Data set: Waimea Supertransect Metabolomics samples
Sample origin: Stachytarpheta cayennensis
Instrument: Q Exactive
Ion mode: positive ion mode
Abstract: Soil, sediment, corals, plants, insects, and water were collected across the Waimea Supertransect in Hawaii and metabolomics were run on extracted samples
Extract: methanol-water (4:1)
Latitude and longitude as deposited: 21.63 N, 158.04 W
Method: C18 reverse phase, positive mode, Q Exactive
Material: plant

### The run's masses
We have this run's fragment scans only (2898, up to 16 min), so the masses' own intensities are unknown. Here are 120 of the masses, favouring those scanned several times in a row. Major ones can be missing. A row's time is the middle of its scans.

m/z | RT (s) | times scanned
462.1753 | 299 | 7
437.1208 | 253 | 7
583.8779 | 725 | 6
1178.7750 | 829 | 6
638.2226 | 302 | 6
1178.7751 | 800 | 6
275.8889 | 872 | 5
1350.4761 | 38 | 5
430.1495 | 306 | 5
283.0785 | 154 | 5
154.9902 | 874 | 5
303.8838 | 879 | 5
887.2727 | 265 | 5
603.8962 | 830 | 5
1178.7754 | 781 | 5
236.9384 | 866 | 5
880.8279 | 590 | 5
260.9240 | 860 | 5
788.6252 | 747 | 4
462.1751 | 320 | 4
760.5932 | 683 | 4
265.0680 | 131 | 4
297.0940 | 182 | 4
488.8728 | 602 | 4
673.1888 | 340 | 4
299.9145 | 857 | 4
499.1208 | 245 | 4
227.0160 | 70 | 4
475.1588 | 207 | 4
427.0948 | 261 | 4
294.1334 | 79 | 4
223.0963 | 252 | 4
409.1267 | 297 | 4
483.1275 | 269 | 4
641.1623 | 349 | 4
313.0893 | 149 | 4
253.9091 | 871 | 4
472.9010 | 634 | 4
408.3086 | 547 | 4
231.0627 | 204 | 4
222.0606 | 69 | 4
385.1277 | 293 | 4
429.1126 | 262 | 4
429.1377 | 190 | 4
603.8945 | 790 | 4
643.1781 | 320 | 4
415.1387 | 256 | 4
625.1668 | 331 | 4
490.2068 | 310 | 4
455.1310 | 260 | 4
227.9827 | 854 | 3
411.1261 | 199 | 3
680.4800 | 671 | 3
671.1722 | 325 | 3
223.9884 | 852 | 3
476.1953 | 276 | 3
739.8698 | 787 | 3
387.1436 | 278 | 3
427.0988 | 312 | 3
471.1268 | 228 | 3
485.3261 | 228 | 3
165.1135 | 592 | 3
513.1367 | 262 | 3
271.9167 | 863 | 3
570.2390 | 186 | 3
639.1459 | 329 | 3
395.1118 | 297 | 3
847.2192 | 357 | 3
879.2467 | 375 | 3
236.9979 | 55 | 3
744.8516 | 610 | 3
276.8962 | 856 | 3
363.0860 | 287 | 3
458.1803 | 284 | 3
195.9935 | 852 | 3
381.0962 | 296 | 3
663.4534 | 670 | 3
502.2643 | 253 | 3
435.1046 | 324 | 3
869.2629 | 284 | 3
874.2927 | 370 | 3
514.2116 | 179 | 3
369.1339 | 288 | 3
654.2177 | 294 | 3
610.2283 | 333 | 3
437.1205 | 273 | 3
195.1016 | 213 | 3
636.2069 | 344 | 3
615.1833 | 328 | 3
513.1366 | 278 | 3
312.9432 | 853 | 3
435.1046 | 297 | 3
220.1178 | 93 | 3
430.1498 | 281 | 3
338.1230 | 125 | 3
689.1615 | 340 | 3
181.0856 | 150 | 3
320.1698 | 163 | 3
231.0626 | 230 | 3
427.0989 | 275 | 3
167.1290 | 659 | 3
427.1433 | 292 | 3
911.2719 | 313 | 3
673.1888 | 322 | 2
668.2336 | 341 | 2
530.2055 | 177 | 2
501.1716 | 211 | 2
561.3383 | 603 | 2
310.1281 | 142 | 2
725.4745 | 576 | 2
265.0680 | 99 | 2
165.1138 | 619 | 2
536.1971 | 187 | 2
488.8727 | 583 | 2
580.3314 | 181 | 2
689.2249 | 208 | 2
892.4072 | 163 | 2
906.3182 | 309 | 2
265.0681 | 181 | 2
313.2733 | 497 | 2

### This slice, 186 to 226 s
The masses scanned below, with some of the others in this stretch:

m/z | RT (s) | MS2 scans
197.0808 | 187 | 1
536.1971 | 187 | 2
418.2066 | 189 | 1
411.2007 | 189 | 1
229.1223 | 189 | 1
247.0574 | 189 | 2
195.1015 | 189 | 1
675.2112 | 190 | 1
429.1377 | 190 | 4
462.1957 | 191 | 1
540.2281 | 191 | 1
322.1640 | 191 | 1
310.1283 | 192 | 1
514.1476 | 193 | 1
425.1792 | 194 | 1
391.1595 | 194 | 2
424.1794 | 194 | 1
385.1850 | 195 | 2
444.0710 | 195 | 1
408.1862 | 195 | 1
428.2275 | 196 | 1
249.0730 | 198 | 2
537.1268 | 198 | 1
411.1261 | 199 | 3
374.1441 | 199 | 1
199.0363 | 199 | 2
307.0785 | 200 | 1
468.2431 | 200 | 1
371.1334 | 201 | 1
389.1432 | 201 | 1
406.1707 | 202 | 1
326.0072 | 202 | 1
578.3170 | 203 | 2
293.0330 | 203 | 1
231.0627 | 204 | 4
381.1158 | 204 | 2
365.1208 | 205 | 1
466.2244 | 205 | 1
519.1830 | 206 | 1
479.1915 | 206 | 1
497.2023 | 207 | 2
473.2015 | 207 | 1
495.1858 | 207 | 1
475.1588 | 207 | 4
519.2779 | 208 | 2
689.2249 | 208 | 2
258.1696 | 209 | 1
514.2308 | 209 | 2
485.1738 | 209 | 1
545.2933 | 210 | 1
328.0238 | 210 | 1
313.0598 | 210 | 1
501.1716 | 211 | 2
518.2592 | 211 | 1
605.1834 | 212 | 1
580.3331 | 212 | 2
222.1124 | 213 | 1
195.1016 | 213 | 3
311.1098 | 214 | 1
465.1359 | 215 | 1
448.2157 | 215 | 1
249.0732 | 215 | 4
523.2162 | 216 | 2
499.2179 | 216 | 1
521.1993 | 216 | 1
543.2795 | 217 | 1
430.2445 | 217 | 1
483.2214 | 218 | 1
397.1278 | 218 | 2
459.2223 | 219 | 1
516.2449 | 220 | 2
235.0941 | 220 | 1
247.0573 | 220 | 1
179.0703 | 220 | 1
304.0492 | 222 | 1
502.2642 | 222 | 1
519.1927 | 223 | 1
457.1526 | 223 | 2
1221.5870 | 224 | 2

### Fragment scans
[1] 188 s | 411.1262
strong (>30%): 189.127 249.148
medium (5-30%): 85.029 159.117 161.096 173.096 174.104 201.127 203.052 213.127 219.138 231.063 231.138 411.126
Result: Ion C17H24NaO10+, likely [M+Na]+ of C17H24O10; structure open. Confidence 0.90.
Peak assignments: 85.029: C4H5O2+; 159.117: C12H15+; 161.096: C11H13O+; 173.096: C12H13O+; 174.104: C12H14O+•; 189.127: C13H17O+; 201.127: C14H17O+; 203.052: C6H12NaO6+; 213.127: C15H17O+; 219.138: C14H19O2+ (loss of C3H5NaO8); 231.063: C11H12NaO4+ (loss of C6H12O6); 231.138: C15H19O2+ (loss of C2H5NaO8); 249.148: C15H21O3+ (loss of C2H3NaO7); 411.126: precursor

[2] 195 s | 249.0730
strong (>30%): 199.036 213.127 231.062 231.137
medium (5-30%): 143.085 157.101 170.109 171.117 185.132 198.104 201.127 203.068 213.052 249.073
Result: Ion formula C11H14NaO5+; adduct and structure open. A better scan would help confirm this. Some main peaks are unassigned, so the spectrum may be mixed.

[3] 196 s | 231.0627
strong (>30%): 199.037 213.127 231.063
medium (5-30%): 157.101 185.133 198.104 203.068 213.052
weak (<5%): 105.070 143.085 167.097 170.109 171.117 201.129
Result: Ion C11H12NaO4+, likely [M+Na]+ of C11H12O4; structure open. A better scan would help confirm this. Confidence 0.79.
Peak assignments: 199.037: C10H8NaO3+ (loss of CH4O); 203.068: C10H12NaO3+ (loss of CO); 213.052: C11H10NaO3+ (loss of H2O); 231.063: precursor

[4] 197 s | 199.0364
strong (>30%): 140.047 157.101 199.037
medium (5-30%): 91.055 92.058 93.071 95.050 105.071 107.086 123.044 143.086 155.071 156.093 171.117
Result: Ion formula probably C10H8NaO3+. Possibly formed in the source.

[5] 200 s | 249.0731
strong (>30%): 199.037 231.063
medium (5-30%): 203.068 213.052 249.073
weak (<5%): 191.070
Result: Tentatively Genipin, COC(=O)C1=COC(O)C2C(CO)=CCC12 (C11H14O5, [M+Na]+). Confidence 0.58. Class: Prenol lipids.
Candidates for C11H14O5 [M+Na]+, with the chance of each: Genipin, COC(=O)C1=COC(O)C2C(CO)=CCC12 (58%); COC(=O)C1=C2CCC(C)=C2C(O)OC1O (7%); none of these (35%)
Peak assignments: 203.068: C10H12NaO3+ (loss of CH2O2); 231.063: C11H12NaO4+ (loss of H2O); 249.073: precursor

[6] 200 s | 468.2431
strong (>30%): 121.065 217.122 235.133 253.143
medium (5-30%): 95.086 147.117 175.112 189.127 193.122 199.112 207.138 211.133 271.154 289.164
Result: Ion C20H38NO11+, likely [M+NH4]+ of C20H34O11; structure open. Confidence 0.99.
Peak assignments: 95.086: C7H11+; 121.065: C8H9O+; 147.117: C11H15+; 175.112: C12H15O+; 189.127: C13H17O+; 193.122: C12H17O2+; 199.112: C14H15O+; 207.138: C13H19O2+; 211.133: C12H19O3+; 217.122: C14H17O2+; 235.133: C14H19O3+; 253.143: C14H21O4+; 271.154: C14H23O5+ (loss of C6H15NO6)

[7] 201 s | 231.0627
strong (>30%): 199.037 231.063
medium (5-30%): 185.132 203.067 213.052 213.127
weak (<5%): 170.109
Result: Ion formula probably C11H12NaO4+. Confidence 0.67.
Peak assignments: 199.037: C10H8NaO3+ (loss of CH4O); 203.067: C10H12NaO3+ (loss of CO); 213.052: C11H10NaO3+ (loss of H2O); 231.063: precursor

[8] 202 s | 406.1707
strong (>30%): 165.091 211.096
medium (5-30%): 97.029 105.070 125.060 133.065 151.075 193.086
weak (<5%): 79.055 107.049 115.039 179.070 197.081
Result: This mass peaks at the same time as that of scan 1, and together they fit one molecule, C17H24O10, as [M+Na]+ there and [M+NH4]+ here. So this ion is probably C17H28NO10+.
Peak assignments: 97.029: C5H5O2+; 105.070: C8H9+; 125.060: C7H9O2+; 133.065: C9H9O+; 151.075: C9H11O2+; 165.091: C10H13O2+; 193.086: C11H13O3+; 197.081: C10H13O4+; 211.096: C11H15O4+ (loss of C6H13NO6)

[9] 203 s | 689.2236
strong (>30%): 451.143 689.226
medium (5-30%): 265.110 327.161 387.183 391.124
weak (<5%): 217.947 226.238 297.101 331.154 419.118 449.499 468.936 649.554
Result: Formula candidates: C38H33N4O9+, score 0.11.

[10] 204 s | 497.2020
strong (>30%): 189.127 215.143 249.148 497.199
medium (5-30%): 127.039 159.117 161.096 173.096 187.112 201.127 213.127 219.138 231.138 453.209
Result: Ion formula C24H33O11+; adduct and structure open. Confidence 0.94.
Peak assignments: 127.039: C6H7O3+; 159.117: C12H15+; 161.096: C11H13O+; 173.096: C12H13O+; 187.112: C13H15O+; 189.127: C13H17O+; 201.127: C14H17O+; 213.127: C15H17O+; 215.143: C15H19O+; 219.138: C14H19O2+; 231.138: C15H19O2+; 249.148: C15H21O3+; 497.199: precursor

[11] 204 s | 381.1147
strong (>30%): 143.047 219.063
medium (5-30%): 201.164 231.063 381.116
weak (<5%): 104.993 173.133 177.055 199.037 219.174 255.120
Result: Ion C16H22NaO9+, likely [M+Na]+ of C16H22O9; structure open. Confidence 0.82.
Peak assignments: 143.047: C8H8NaO+; 219.063: C10H12NaO4+ (loss of C6H10O5); 231.063: C11H12NaO4+ (loss of C5H10O5); 381.116: precursor

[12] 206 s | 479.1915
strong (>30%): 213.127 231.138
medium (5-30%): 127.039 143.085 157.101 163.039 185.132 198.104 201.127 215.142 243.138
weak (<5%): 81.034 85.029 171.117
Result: Ion formula C24H31O10+; adduct and structure open. Confidence 0.91.
Peak assignments: 81.034: C5H5O+; 85.029: C4H5O2+; 127.039: C6H7O3+; 143.085: C11H11+; 157.101: C12H13+; 163.039: C9H7O3+; 171.117: C13H15+; 185.132: C14H17+; 198.104: C14H14O+•; 201.127: C14H17O+; 213.127: C15H17O+; 231.138: C15H19O2+; 243.138: C16H19O2+

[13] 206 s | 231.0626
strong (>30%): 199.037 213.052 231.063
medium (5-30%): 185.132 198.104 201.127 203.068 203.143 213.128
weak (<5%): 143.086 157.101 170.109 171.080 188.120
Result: Ion C11H12NaO4+, likely [M+Na]+ of C11H12O4; structure open. A better scan would help confirm this. Confidence 0.79.
Peak assignments: 199.037: C10H8NaO3+ (loss of CH4O); 203.068: C10H12NaO3+ (loss of CO); 213.052: C11H10NaO3+ (loss of H2O); 231.063: precursor

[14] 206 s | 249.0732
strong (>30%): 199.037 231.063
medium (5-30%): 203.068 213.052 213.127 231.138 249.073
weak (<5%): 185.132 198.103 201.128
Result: Tentatively Genipin, COC(=O)C1=COC(O)C2C(CO)=CCC12 (C11H14O5, [M+Na]+). Confidence 0.58. Class: Prenol lipids.
Candidates for C11H14O5 [M+Na]+, with the chance of each: Genipin, COC(=O)C1=COC(O)C2C(CO)=CCC12 (58%); COC(=O)C1=C2CCC(C)=C2C(O)OC1O (7%); none of these (35%)
Peak assignments: 203.068: C10H12NaO3+ (loss of CH2O2); 231.063: C11H12NaO4+ (loss of H2O); 249.073: precursor

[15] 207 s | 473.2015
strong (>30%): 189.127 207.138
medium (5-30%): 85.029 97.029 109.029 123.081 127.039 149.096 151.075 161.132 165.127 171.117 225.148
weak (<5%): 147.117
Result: Ion formula C22H33O11+; adduct and structure open. Confidence 0.99.
Peak assignments: 85.029: C4H5O2+; 97.029: C5H5O2+; 109.029: C6H5O2+; 123.081: C8H11O+; 127.039: C6H7O3+; 147.117: C11H15+; 149.096: C10H13O+; 151.075: C9H11O2+; 161.132: C12H17+; 165.127: C11H17O+; 171.117: C13H15+; 189.127: C13H17O+; 207.138: C13H19O2+; 225.148: C13H21O3+

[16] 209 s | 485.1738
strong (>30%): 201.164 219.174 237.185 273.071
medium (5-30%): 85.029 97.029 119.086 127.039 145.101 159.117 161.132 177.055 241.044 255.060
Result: Fragments with one fitting formula: 159.117 C12H15+, 127.039 C6H7O3+, 119.086 C9H11+, 97.029 C5H5O2+, 85.029 C4H5O2+.

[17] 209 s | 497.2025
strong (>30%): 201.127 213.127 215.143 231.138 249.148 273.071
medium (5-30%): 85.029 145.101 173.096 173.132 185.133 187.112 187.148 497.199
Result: Ion C24H33O11+, likely [M+H]+ of C24H32O11; structure open. Confidence 0.76.
Peak assignments: 85.029: C4H5O2+; 145.101: C11H13+; 173.096: C12H13O+; 173.132: C13H17+; 185.133: C14H17+; 187.112: C13H15O+; 187.148: C14H19+; 201.127: C14H17O+; 213.127: C15H17O+; 215.143: C15H19O+; 231.138: C15H19O2+; 249.148: C15H21O3+; 497.199: precursor

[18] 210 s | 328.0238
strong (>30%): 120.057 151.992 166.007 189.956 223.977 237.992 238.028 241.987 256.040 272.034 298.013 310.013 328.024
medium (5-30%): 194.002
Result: Probably not a sample metabolite as such: iron adduct ion, FeC12H16O7+. Confidence 0.83.

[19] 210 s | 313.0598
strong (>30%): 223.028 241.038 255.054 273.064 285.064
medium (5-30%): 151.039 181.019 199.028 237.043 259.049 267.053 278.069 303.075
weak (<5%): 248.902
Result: Likely metal adduct ion. Confidence 0.58.

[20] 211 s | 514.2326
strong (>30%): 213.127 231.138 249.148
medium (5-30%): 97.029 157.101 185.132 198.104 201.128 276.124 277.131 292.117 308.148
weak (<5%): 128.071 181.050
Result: Comes out with scan 17, and together they fit one molecule, C24H32O11, as [M+H]+ there and [M+NH4]+ here. Going by this scan only: Fragments with one fitting formula: 157.101 C12H13+, 97.029 C5H5O2+.

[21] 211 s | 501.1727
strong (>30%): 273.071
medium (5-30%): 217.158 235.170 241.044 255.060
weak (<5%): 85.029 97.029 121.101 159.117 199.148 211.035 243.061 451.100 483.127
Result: Ion formula probably C24H30NaO10+. Another ion of the same compound would help confirm this. Confidence 0.88.
Peak assignments: 217.158: C15H21O+; 235.170: C15H23O2+

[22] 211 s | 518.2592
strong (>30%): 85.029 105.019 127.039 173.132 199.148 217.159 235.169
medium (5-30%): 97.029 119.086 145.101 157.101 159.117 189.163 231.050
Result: Ion C24H40NO11+, likely [M+NH4]+ of C24H36O11; structure open. Confidence 0.99.
Peak assignments: 85.029: C4H5O2+; 97.029: C5H5O2+; 105.019: C3H5O4+; 119.086: C9H11+; 127.039: C6H7O3+; 145.101: C11H13+; 157.101: C12H13+; 159.117: C12H15+; 173.132: C13H17+; 189.163: C14H21+; 199.148: C15H19+; 217.159: C15H21O+; 231.050: C9H11O7+; 235.169: C15H23O2+

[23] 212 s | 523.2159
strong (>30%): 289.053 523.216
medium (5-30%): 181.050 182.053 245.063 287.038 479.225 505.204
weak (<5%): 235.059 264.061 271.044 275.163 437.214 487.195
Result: Appears at about the same time as scan 22, and the two masses fit one molecule, C24H36O11, as [M+NH4]+ there and [M+Na]+ here. So this ion is probably C24H36NaO11+.

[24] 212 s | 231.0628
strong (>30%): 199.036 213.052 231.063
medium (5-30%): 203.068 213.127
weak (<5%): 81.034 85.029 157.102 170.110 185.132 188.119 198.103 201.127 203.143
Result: Ion formula probably C11H12NaO4+. Confidence 0.67.
Peak assignments: 199.036: C10H8NaO3+ (loss of CH4O); 203.068: C10H12NaO3+ (loss of CO); 213.052: C11H10NaO3+ (loss of H2O); 231.063: precursor

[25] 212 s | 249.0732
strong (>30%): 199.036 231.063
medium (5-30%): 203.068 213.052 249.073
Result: Ion formula C11H14NaO5+; adduct and structure open. Confidence 0.94. Class: Prenol lipids.
Peak assignments: 203.068: C10H12NaO3+ (loss of CH2O2); 231.063: C11H12NaO4+ (loss of H2O); 249.073: precursor

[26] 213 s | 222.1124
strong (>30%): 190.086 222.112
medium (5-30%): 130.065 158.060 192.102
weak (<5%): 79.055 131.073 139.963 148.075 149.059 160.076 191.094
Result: Ion formula C12H16NO3+; adduct and structure open. Confidence 1.00.
Peak assignments: 130.065: C9H8N+ (loss of C3H8O3); 158.060: C10H8NO+; 190.086: C11H12NO2+ (loss of CH4O); 192.102: C11H14NO2+ (loss of CH2O); 222.112: precursor

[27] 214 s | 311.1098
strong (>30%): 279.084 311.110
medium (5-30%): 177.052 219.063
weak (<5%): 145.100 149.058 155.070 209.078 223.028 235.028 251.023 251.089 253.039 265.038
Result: Ion C13H20NaO7+, likely [M+Na]+ of C13H20O7; structure open. Confidence 0.98.
Peak assignments: 155.070: C8H11O3+ (loss of C5H9NaO4); 177.052: C8H10NaO3+ (loss of C5H10O4); 209.078: C9H14NaO4+ (loss of C4H6O3); 219.063: C10H12NaO4+ (loss of C3H8O3); 279.084: C12H16NaO6+ (loss of CH4O); 311.110: precursor

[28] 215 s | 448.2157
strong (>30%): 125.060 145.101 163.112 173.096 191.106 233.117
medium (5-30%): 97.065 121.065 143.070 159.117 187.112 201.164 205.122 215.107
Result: Ion C20H34NO10+, likely [M+NH4]+ of C20H30O10; structure open. Confidence 0.99.
Candidates for C20H30O10 [M+NH4]+, with the chance of each: CC(C=CC(=O)O)=CC=CCC(OC1OC(CO)C(O)C(O)C1O)C(C)CC(=O)O (41%); none of these (59%)
Peak assignments: 97.065: C6H9O+; 121.065: C8H9O+; 125.060: C7H9O2+; 143.070: C7H11O3+; 145.101: C11H13+; 159.117: C12H15+; 163.112: C11H15O+; 173.096: C12H13O+; 187.112: C13H15O+; 191.106: C12H15O2+; 201.164: C15H21+; 205.122: C13H17O2+; 215.107: C14H15O2+; 233.117: C14H17O3+

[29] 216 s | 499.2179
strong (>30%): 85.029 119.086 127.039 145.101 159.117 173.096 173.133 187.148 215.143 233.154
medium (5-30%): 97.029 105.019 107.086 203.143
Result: Ion C24H35O11+, likely [M+H]+ of C24H34O11; structure open. Confidence 0.97. Class: Prenol lipids.
Peak assignments: 85.029: C4H5O2+; 97.029: C5H5O2+; 105.019: C3H5O4+; 107.086: C8H11+; 119.086: C9H11+; 127.039: C6H7O3+; 145.101: C11H13+; 159.117: C12H15+; 173.096: C12H13O+; 173.133: C13H17+; 187.148: C14H19+; 203.143: C14H19O+; 215.143: C15H19O+; 233.154: C15H21O2+

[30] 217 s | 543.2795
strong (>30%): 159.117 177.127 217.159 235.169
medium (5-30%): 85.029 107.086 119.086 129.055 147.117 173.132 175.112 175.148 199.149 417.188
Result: Ion formula C27H43O11+; adduct and structure open. Confidence 0.99.
Peak assignments: 85.029: C4H5O2+; 107.086: C8H11+; 119.086: C9H11+; 129.055: C6H9O3+; 147.117: C11H15+; 159.117: C12H15+; 173.132: C13H17+; 175.112: C12H15O+; 175.148: C13H19+; 177.127: C12H17O+; 199.149: C15H19+; 217.159: C15H21O+

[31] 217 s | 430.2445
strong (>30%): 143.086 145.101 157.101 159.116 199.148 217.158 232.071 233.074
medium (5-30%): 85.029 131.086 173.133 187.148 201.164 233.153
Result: Ion C21H36NO8+, likely [M+NH4]+ of C21H32O8; structure open. Confidence 0.98. Class: Prenol lipids.
Peak assignments: 85.029: C4H5O2+; 131.086: C10H11+; 143.086: C11H11+; 145.101: C11H13+; 157.101: C12H13+; 159.116: C12H15+; 173.133: C13H17+; 187.148: C14H19+; 199.148: C15H19+; 201.164: C15H21+; 217.158: C15H21O+; 233.153: C15H21O2+ (loss of C6H15NO6)

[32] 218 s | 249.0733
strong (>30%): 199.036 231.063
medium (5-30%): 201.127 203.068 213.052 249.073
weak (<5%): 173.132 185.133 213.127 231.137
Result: Tentatively Genipin, COC(=O)C1=COC(O)C2C(CO)=CCC12 (C11H14O5, [M+Na]+). Confidence 0.58. Class: Prenol lipids.
Candidates for C11H14O5 [M+Na]+, with the chance of each: Genipin, COC(=O)C1=COC(O)C2C(CO)=CCC12 (58%); COC(=O)C1=C2CCC(C)=C2C(O)OC1O (7%); none of these (35%)
Peak assignments: 203.068: C10H12NaO3+ (loss of CH2O2); 231.063: C11H12NaO4+ (loss of H2O); 249.073: precursor

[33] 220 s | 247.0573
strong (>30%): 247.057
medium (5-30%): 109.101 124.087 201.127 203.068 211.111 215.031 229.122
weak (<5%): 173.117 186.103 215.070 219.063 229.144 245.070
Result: Ion C11H12NaO5+, likely [M+Na]+ of C11H12O5; structure open. Confidence 0.98.
Candidates for C11H12O5 [M+Na]+, with the chance of each: Elenolide, CC=C(C=O)C1CC(=O)OC=C1C(=O)OC (10%); none of these (90%)
Peak assignments: 203.068: C10H12NaO3+ (loss of CO2); 215.031: C10H8NaO4+ (loss of CH4O); 219.063: C10H12NaO4+ (loss of CO); 247.057: precursor

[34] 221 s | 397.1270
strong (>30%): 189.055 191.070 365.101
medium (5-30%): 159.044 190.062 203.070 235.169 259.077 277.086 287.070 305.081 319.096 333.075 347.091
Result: Ion C22H21O7+, likely [M+H]+ of C22H20O7; structure open. Confidence 0.81.
Candidates for C22H20O7 [M+H]+, with the chance of each: Preussomerin YT2, COC1CCC23Oc4cccc5c4C(Oc4ccc(O)c1c42)(O3)C(OC)CC5=O (23%); COc1cccc2c1C(=O)CC(OC)C21OC2c3c1ccc(O)c3C(O)C1OC21 (5%); none of these (72%)
Peak assignments: 159.044: C10H7O2+; 189.055: C11H9O3+; 190.062: C11H10O3+•; 191.070: C11H11O3+; 203.070: C12H11O3+ (loss of C10H10O4); 259.077: C18H11O2+ (loss of C4H10O5); 277.086: C18H13O3+ (loss of C4H8O4); 287.070: C19H11O3+; 305.081: C19H13O4+ (loss of C3H8O3)

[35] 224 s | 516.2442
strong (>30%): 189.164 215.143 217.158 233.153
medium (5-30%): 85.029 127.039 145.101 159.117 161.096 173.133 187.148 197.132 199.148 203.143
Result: Elutes with scan 29, and together they fit one molecule, C24H34O11, as [M+H]+ there and [M+NH4]+ here. So this ion is probably C24H38NO11+.
Peak assignments: 85.029: C4H5O2+; 127.039: C6H7O3+; 145.101: C11H13+; 159.117: C12H15+; 161.096: C11H13O+; 173.133: C13H17+; 187.148: C14H19+; 189.164: C14H21+; 197.132: C15H17+; 199.148: C15H19+; 203.143: C14H19O+; 215.143: C15H19O+; 217.158: C15H21O+; 233.153: C15H21O2+

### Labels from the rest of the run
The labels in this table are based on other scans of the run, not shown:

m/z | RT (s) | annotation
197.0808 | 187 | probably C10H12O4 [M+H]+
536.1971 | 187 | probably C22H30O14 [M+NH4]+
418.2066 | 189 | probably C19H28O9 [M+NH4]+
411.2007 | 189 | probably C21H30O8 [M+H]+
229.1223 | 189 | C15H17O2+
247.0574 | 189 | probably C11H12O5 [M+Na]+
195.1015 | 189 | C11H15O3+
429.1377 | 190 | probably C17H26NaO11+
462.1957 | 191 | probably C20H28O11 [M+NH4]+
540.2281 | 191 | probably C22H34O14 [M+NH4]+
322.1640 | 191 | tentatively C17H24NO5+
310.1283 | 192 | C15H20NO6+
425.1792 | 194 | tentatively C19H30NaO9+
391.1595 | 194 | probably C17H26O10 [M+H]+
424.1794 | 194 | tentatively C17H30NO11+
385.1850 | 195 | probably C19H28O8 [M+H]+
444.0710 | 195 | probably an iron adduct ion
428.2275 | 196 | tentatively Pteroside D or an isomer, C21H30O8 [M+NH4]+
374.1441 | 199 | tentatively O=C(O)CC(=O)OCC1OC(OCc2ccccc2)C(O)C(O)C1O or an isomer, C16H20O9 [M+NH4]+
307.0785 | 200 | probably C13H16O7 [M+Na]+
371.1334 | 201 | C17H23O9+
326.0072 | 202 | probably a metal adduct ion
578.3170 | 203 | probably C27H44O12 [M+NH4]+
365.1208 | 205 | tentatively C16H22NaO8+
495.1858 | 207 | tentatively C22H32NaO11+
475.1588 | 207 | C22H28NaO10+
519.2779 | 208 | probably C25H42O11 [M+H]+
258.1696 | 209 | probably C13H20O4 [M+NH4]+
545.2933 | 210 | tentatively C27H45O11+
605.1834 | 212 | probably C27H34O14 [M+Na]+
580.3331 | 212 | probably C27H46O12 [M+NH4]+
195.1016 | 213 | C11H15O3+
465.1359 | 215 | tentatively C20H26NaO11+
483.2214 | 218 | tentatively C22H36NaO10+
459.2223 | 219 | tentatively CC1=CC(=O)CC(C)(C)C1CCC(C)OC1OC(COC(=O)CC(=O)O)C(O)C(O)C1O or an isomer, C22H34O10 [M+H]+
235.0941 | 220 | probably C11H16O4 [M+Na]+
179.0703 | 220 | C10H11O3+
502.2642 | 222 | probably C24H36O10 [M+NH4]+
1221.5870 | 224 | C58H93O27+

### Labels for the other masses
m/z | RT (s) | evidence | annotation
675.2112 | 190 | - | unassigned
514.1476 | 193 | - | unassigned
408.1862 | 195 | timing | probably [M+NH4]+ of the molecule that gives 391.1595 (C17H26O10)
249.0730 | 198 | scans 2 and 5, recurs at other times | tentatively Genipin, C11H14O5 [M+Na]+ (perhaps background, or a peak's tail)
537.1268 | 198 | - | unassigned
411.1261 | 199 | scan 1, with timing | probably [M+Na]+ of the molecule that gives 406.1707 (C17H24O10)
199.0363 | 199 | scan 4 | tentatively C10H8NaO3+
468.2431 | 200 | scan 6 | probably C20H34O11 [M+NH4]+
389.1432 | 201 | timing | probably [M+H]+ of the molecule that gives 406.1707 (C17H24O10)
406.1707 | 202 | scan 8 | probably C17H24O10 [M+NH4]+
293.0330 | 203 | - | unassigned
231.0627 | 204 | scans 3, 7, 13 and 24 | probably C11H12O4 [M+Na]+
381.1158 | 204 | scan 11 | probably C16H22O9 [M+Na]+
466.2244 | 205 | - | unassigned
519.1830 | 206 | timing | probably [M+Na]+ of the molecule that gives 497.2023 (C24H32O11)
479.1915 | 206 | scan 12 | C24H31O10+
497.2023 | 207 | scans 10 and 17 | probably C24H32O11 [M+H]+
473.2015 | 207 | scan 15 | C22H33O11+
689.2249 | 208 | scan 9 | unassigned
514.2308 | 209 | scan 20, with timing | probably [M+NH4]+ of the molecule that gives 497.2023 (C24H32O11)
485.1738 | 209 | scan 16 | unassigned
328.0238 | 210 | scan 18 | probably an iron adduct ion
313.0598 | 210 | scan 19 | probably a metal adduct ion
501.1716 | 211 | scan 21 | tentatively C24H30NaO10+
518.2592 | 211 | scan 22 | probably C24H36O11 [M+NH4]+
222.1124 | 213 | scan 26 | C12H16NO3+
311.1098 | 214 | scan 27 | probably C13H20O7 [M+Na]+
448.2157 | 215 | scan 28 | probably C20H30O10 [M+NH4]+
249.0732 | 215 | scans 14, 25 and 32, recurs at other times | tentatively Genipin, C11H14O5 [M+Na]+ (perhaps background, or a peak's tail)
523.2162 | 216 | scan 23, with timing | probably [M+Na]+ of the molecule that gives 518.2592 (C24H36O11)
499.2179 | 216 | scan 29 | probably C24H34O11 [M+H]+
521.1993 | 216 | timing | probably [M+Na]+ of the molecule that gives 499.2179 (C24H34O11)
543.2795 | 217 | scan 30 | C27H43O11+
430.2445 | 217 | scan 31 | probably C21H32O8 [M+NH4]+
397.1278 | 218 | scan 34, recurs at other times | probably C22H20O7 [M+H]+ (perhaps background, or a peak's tail)
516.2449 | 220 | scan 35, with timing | probably [M+NH4]+ of the molecule that gives 499.2179 (C24H34O11)
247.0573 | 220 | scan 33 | probably C11H12O5 [M+Na]+
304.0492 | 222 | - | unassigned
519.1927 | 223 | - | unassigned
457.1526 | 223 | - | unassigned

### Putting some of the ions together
- At 194 s, 2 masses probably come from one molecule, C17H26O10: 391.1595 [M+H]+ and 408.1862 [M+NH4]+.
- At 202 s, 3 masses probably come from one molecule, C17H24O10: 406.1707 [M+NH4]+, 389.1432 [M+H]+ and 411.1261 [M+Na]+.
- At 207 s, 3 masses probably come from one molecule, C24H32O11: 497.2023 [M+H]+, 519.1830 [M+Na]+ and 514.2308 [M+NH4]+.
- At 211 s, 2 masses probably come from one molecule, C24H36O11: 518.2592 [M+NH4]+ and 523.2162 [M+Na]+.
- At 216 s, 3 masses probably come from one molecule, C24H34O11: 499.2179 [M+H]+, 521.1993 [M+Na]+ and 516.2449 [M+NH4]+.